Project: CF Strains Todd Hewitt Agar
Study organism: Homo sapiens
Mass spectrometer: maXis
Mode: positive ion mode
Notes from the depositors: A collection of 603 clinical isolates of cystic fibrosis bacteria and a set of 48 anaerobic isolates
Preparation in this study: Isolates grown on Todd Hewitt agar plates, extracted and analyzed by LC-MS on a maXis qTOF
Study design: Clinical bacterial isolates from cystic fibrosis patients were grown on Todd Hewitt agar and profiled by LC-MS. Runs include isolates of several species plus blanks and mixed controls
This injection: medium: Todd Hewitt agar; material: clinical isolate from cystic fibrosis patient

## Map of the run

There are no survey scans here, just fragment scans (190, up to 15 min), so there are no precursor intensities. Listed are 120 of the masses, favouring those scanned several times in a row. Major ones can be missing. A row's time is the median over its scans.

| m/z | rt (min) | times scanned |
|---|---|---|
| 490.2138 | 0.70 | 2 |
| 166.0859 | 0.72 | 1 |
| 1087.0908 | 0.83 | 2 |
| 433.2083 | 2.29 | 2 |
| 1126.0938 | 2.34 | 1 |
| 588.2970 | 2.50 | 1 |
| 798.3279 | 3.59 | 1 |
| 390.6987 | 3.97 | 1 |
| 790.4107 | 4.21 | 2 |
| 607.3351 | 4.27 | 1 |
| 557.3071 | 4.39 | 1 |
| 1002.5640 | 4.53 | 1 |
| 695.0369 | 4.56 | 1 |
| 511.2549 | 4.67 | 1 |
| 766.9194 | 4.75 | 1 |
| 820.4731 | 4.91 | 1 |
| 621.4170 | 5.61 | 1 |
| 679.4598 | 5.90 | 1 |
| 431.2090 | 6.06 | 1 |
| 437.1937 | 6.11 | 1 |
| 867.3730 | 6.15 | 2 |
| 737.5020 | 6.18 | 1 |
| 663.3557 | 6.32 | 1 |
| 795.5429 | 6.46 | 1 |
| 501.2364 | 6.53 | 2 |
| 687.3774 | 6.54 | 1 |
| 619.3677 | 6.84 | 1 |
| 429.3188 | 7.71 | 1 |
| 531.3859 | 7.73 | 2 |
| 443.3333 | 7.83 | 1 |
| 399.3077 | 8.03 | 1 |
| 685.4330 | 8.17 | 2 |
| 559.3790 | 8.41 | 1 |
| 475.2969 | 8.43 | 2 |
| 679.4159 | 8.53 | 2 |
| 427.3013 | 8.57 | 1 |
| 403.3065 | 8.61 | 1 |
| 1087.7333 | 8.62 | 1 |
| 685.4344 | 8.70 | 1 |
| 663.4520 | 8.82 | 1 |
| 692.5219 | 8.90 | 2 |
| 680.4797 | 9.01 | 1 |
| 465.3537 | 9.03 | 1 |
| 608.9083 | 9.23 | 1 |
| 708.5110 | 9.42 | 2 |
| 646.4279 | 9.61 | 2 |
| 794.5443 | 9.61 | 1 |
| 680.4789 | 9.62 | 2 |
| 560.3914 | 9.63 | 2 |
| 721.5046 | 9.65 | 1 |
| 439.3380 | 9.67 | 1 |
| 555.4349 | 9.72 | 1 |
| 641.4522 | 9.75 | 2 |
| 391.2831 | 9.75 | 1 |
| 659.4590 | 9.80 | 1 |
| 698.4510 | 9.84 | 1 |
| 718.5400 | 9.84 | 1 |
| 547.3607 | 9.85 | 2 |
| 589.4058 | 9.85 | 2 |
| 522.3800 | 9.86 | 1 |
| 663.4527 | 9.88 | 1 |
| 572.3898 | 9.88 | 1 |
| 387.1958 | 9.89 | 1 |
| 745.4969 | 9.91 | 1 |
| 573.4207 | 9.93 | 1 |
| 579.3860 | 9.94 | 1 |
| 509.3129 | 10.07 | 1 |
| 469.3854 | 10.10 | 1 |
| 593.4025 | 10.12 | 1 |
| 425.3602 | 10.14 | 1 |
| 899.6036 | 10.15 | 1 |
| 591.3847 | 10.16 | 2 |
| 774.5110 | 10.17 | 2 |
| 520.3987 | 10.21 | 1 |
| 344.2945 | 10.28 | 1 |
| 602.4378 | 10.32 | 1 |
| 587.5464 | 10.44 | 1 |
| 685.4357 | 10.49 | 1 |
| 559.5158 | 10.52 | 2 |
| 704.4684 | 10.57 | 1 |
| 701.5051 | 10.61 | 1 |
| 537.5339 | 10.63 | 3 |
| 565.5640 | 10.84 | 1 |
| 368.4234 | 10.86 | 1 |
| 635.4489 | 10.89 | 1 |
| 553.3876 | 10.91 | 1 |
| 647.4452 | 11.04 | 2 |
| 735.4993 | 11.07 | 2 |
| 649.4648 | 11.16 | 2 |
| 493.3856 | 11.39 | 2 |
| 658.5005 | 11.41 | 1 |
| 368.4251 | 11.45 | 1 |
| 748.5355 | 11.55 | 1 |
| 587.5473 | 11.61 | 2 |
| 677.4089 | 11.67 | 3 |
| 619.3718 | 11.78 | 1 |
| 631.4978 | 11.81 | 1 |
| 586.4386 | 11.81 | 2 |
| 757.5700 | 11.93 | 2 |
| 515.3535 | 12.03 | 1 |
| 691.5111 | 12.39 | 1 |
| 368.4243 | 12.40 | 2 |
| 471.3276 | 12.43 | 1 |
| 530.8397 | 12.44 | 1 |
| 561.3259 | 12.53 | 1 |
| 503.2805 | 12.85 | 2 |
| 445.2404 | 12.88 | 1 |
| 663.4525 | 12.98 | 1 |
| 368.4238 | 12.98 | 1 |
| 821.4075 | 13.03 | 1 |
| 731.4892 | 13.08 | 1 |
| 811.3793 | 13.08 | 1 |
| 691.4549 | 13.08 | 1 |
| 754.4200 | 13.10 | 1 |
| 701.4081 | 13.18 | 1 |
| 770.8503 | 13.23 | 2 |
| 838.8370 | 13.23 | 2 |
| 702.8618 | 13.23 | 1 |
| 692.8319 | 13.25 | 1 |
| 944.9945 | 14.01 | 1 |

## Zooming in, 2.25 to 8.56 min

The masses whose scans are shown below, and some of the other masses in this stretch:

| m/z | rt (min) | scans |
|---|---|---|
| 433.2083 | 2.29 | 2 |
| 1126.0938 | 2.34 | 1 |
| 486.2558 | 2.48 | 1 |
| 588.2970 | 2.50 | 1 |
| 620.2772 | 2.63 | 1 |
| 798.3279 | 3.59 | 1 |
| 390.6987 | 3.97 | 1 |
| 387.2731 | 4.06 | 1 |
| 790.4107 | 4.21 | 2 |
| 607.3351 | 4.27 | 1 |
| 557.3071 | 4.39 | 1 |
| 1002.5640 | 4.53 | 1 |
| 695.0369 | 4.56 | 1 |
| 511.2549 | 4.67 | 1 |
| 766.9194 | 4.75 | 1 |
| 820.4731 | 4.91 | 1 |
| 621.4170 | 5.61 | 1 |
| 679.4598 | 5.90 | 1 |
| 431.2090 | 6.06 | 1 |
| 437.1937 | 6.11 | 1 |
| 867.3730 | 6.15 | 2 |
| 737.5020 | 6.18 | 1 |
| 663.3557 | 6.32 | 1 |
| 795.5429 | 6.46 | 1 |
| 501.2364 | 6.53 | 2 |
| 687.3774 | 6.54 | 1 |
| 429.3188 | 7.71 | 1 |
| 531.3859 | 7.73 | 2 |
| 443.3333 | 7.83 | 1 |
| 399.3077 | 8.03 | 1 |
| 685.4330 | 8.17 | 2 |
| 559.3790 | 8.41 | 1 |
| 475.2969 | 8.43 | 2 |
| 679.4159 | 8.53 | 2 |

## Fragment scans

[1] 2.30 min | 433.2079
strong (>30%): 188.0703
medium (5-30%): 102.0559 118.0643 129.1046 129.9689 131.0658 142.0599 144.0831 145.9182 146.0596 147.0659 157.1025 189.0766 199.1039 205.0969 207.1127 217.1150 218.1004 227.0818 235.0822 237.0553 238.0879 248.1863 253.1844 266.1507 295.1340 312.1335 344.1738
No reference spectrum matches. No confident formula. Low-mass fragments fit 142.0599 C5H8N3O2+, 102.0559 C4H8NO2+.

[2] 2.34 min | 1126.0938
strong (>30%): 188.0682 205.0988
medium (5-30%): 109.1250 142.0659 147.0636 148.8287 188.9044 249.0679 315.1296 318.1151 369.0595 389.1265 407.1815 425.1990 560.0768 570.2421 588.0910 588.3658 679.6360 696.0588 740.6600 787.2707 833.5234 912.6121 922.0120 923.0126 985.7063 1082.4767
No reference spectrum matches. No confident formula. Losses from the precursor: C8H13NO5 to 923.0126. Low-mass fragments fit 142.0659 C10H8N+.

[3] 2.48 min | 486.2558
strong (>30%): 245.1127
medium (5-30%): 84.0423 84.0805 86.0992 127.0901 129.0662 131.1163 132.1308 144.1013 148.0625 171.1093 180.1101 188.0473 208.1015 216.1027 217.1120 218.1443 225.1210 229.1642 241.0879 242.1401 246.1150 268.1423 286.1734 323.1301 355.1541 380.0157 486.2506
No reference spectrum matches. No confident formula. Low-mass fragments fit 84.0805 C5H10N+.

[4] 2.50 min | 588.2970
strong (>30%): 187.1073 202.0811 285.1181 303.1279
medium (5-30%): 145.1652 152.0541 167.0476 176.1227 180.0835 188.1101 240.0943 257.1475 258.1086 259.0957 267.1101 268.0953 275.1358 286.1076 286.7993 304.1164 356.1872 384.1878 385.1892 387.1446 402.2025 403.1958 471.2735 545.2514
Likely formula C24H41N7O10 ([M+H]+, ion C24H42N7O10+). This scan alone may not settle the call.
Fragment ions:
m/z 152.0541 C4H10NO5+
m/z 167.0476 C12H7O+
m/z 187.1073 C8H15N2O3+
m/z 202.0811 C7H12N3O4+
m/z 385.1892 C13H29N4O9+
m/z 402.2025 C21H28N3O5+
m/z 403.1958 C19H31O9+
m/z 545.2514 C22H37N6O10+ (loss of C2H5N)

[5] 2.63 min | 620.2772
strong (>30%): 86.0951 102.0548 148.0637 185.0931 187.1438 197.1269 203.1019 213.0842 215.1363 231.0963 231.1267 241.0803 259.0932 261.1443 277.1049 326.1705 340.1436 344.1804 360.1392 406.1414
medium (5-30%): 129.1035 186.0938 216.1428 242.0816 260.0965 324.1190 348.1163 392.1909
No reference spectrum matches. No confident formula. Low-mass fragments fit 102.0548 C4H8NO2+, 86.0951 C5H12N+. Commonly read as 86.0951 (leucine or isoleucine immonium), though other structures fit.

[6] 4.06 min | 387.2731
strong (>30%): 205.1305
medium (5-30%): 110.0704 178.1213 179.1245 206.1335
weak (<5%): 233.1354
Ion formula C20H36N4NaO2+; adduct and structure open. This scan alone may not settle the call.
Fragment ions:
m/z 110.0704 C5H8N3+
m/z 178.1213 C11H16NO+
m/z 205.1305 C10H18N2NaO+
m/z 233.1354 C10H18N4NaO+

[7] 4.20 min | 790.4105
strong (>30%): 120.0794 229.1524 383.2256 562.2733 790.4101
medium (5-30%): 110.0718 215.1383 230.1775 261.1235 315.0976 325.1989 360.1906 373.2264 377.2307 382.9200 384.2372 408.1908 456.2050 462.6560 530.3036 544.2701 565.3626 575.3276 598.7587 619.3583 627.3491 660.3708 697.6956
[M+H]+ of C41H55N7O9; a weak lead is CCC(C)C(NC(=O)C1CCCN1C(=O)CNC(=O)C1CCCN1C(=O)C(Cc1ccccc1)NC(=O)C1CCCN1C(=O)C(N)Cc1ccc(O)cc1)C(=O)O or something close to it.
Fragment ions:
m/z 110.0718 C5H8N3+
m/z 120.0794 C8H10N+
m/z 215.1383 C10H19N2O3+
m/z 261.1235 C14H17N2O3+
m/z 790.4101 C41H56N7O9+ precursor

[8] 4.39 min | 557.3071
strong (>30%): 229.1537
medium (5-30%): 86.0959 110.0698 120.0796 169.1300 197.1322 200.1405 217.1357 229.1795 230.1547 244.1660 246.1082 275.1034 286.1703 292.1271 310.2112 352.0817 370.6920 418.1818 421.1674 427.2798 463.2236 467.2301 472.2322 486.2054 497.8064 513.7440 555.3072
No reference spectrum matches. No confident formula. Low-mass fragments fit 86.0959 C5H12N+.

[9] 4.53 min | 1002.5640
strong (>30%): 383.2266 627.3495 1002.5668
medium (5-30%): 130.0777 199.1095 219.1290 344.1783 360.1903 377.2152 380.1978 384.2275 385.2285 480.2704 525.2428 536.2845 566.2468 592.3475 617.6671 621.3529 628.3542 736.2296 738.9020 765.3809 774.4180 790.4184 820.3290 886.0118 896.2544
Best ion formula, uncertain: C50H84NO19+.
Fragment ions:
m/z 199.1095 C14H15O+
m/z 377.2152 C18H33O8+
m/z 380.1978 C27H26NO+
m/z 383.2266 C17H35O9+
m/z 566.2468 C24H40NO14+
m/z 774.4180 C38H64NO15+
m/z 790.4184 C38H64NO16+
m/z 1002.5668 C50H84NO19+ precursor

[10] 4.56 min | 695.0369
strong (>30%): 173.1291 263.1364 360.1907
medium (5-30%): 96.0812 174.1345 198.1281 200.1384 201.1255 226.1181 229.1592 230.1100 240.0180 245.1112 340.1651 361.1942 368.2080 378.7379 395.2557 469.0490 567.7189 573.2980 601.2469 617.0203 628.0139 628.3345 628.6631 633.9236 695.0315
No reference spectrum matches. No confident formula. Low-mass fragments fit 96.0812 C6H10N+.

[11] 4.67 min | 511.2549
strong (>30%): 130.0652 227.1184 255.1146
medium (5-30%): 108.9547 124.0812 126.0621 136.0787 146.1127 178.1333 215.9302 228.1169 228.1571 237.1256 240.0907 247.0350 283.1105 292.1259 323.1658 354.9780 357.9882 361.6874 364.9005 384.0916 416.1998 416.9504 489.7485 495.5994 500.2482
Likely formula C27H34N4O6 ([M+H]+, ion C27H35N4O6+). This scan alone may not settle the call.
Fragment ions:
m/z 130.0652 C9H8N+
m/z 178.1333 C10H16N3+
m/z 227.1184 C14H15N2O+
m/z 228.1169 C6H18N3O6+
m/z 237.1256 C17H17O+
m/z 247.0350 C11H7N2O5+
m/z 255.1146 C20H15+
m/z 292.1259 C14H18N3O4+

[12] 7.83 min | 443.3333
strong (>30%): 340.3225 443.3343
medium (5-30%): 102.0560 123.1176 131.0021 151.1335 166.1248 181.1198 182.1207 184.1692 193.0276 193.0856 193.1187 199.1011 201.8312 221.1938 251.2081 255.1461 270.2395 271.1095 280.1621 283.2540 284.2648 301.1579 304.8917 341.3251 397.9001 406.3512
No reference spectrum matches. No confident formula. Low-mass fragments fit 123.1176 C9H15+.

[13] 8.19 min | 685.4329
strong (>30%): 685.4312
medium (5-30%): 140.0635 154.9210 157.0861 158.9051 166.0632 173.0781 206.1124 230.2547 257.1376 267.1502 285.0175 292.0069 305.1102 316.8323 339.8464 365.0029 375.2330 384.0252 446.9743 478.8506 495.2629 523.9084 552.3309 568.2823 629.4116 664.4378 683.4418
Best ion formula, uncertain: C42H63NaO4P+. This ion alone may not settle the call.

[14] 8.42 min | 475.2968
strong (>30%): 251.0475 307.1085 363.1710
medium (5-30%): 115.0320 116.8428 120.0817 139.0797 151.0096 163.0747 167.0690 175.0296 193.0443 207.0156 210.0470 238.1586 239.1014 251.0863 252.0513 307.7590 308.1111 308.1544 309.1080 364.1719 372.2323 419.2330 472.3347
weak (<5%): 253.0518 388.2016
Best ion formula, uncertain: C28H44O4P+. This scan alone may not settle the call.

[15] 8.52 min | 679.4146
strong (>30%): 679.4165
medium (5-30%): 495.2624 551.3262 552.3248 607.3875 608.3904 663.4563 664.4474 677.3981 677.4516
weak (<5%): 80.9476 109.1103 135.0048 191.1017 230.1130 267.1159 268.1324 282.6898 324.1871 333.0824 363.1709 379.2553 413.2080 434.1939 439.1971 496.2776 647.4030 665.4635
Best ion formula, uncertain: C39H60NaO8+. This ion alone may not settle the call.

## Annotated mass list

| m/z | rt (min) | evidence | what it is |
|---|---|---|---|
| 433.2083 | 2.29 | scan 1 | unlabelled |
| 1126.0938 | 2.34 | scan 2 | unlabelled |
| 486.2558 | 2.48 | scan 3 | unlabelled |
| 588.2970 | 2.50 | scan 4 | probably C24H41N7O10 [M+H]+ |
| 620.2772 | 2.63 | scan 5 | unlabelled |
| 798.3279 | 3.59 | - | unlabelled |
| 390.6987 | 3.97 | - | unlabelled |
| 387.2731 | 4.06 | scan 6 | probably C20H36N4NaO2+ |
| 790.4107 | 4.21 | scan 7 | tentatively CCC(C)C(NC(=O)C1CCCN1C(=O)CNC(=O)C1CCCN1C(=O)C(Cc1ccccc1)NC(=O)C1CCCN1C(=O)C(N)Cc1ccc(O)cc1)C(=O)O or an isomer, C41H55N7O9 [M+H]+ |
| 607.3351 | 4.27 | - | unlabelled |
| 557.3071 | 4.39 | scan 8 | unlabelled |
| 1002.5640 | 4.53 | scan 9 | tentatively C50H84NO19+ |
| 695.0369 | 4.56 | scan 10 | unlabelled |
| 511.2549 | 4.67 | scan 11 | probably C27H34N4O6 [M+H]+ |
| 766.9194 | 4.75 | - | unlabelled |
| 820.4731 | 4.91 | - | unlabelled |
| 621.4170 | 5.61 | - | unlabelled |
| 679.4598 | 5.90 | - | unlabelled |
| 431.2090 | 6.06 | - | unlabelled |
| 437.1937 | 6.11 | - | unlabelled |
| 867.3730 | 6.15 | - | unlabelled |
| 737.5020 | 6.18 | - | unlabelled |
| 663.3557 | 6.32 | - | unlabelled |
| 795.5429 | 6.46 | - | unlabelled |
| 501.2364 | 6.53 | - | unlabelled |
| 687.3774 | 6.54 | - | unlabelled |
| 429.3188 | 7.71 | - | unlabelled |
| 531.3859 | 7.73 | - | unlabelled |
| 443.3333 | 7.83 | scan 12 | unlabelled |
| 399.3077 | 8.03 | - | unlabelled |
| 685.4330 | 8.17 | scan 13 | tentatively C42H63NaO4P+ |
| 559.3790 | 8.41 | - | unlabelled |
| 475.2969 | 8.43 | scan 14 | tentatively C28H44O4P+ |
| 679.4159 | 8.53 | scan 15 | tentatively C39H60NaO8+ |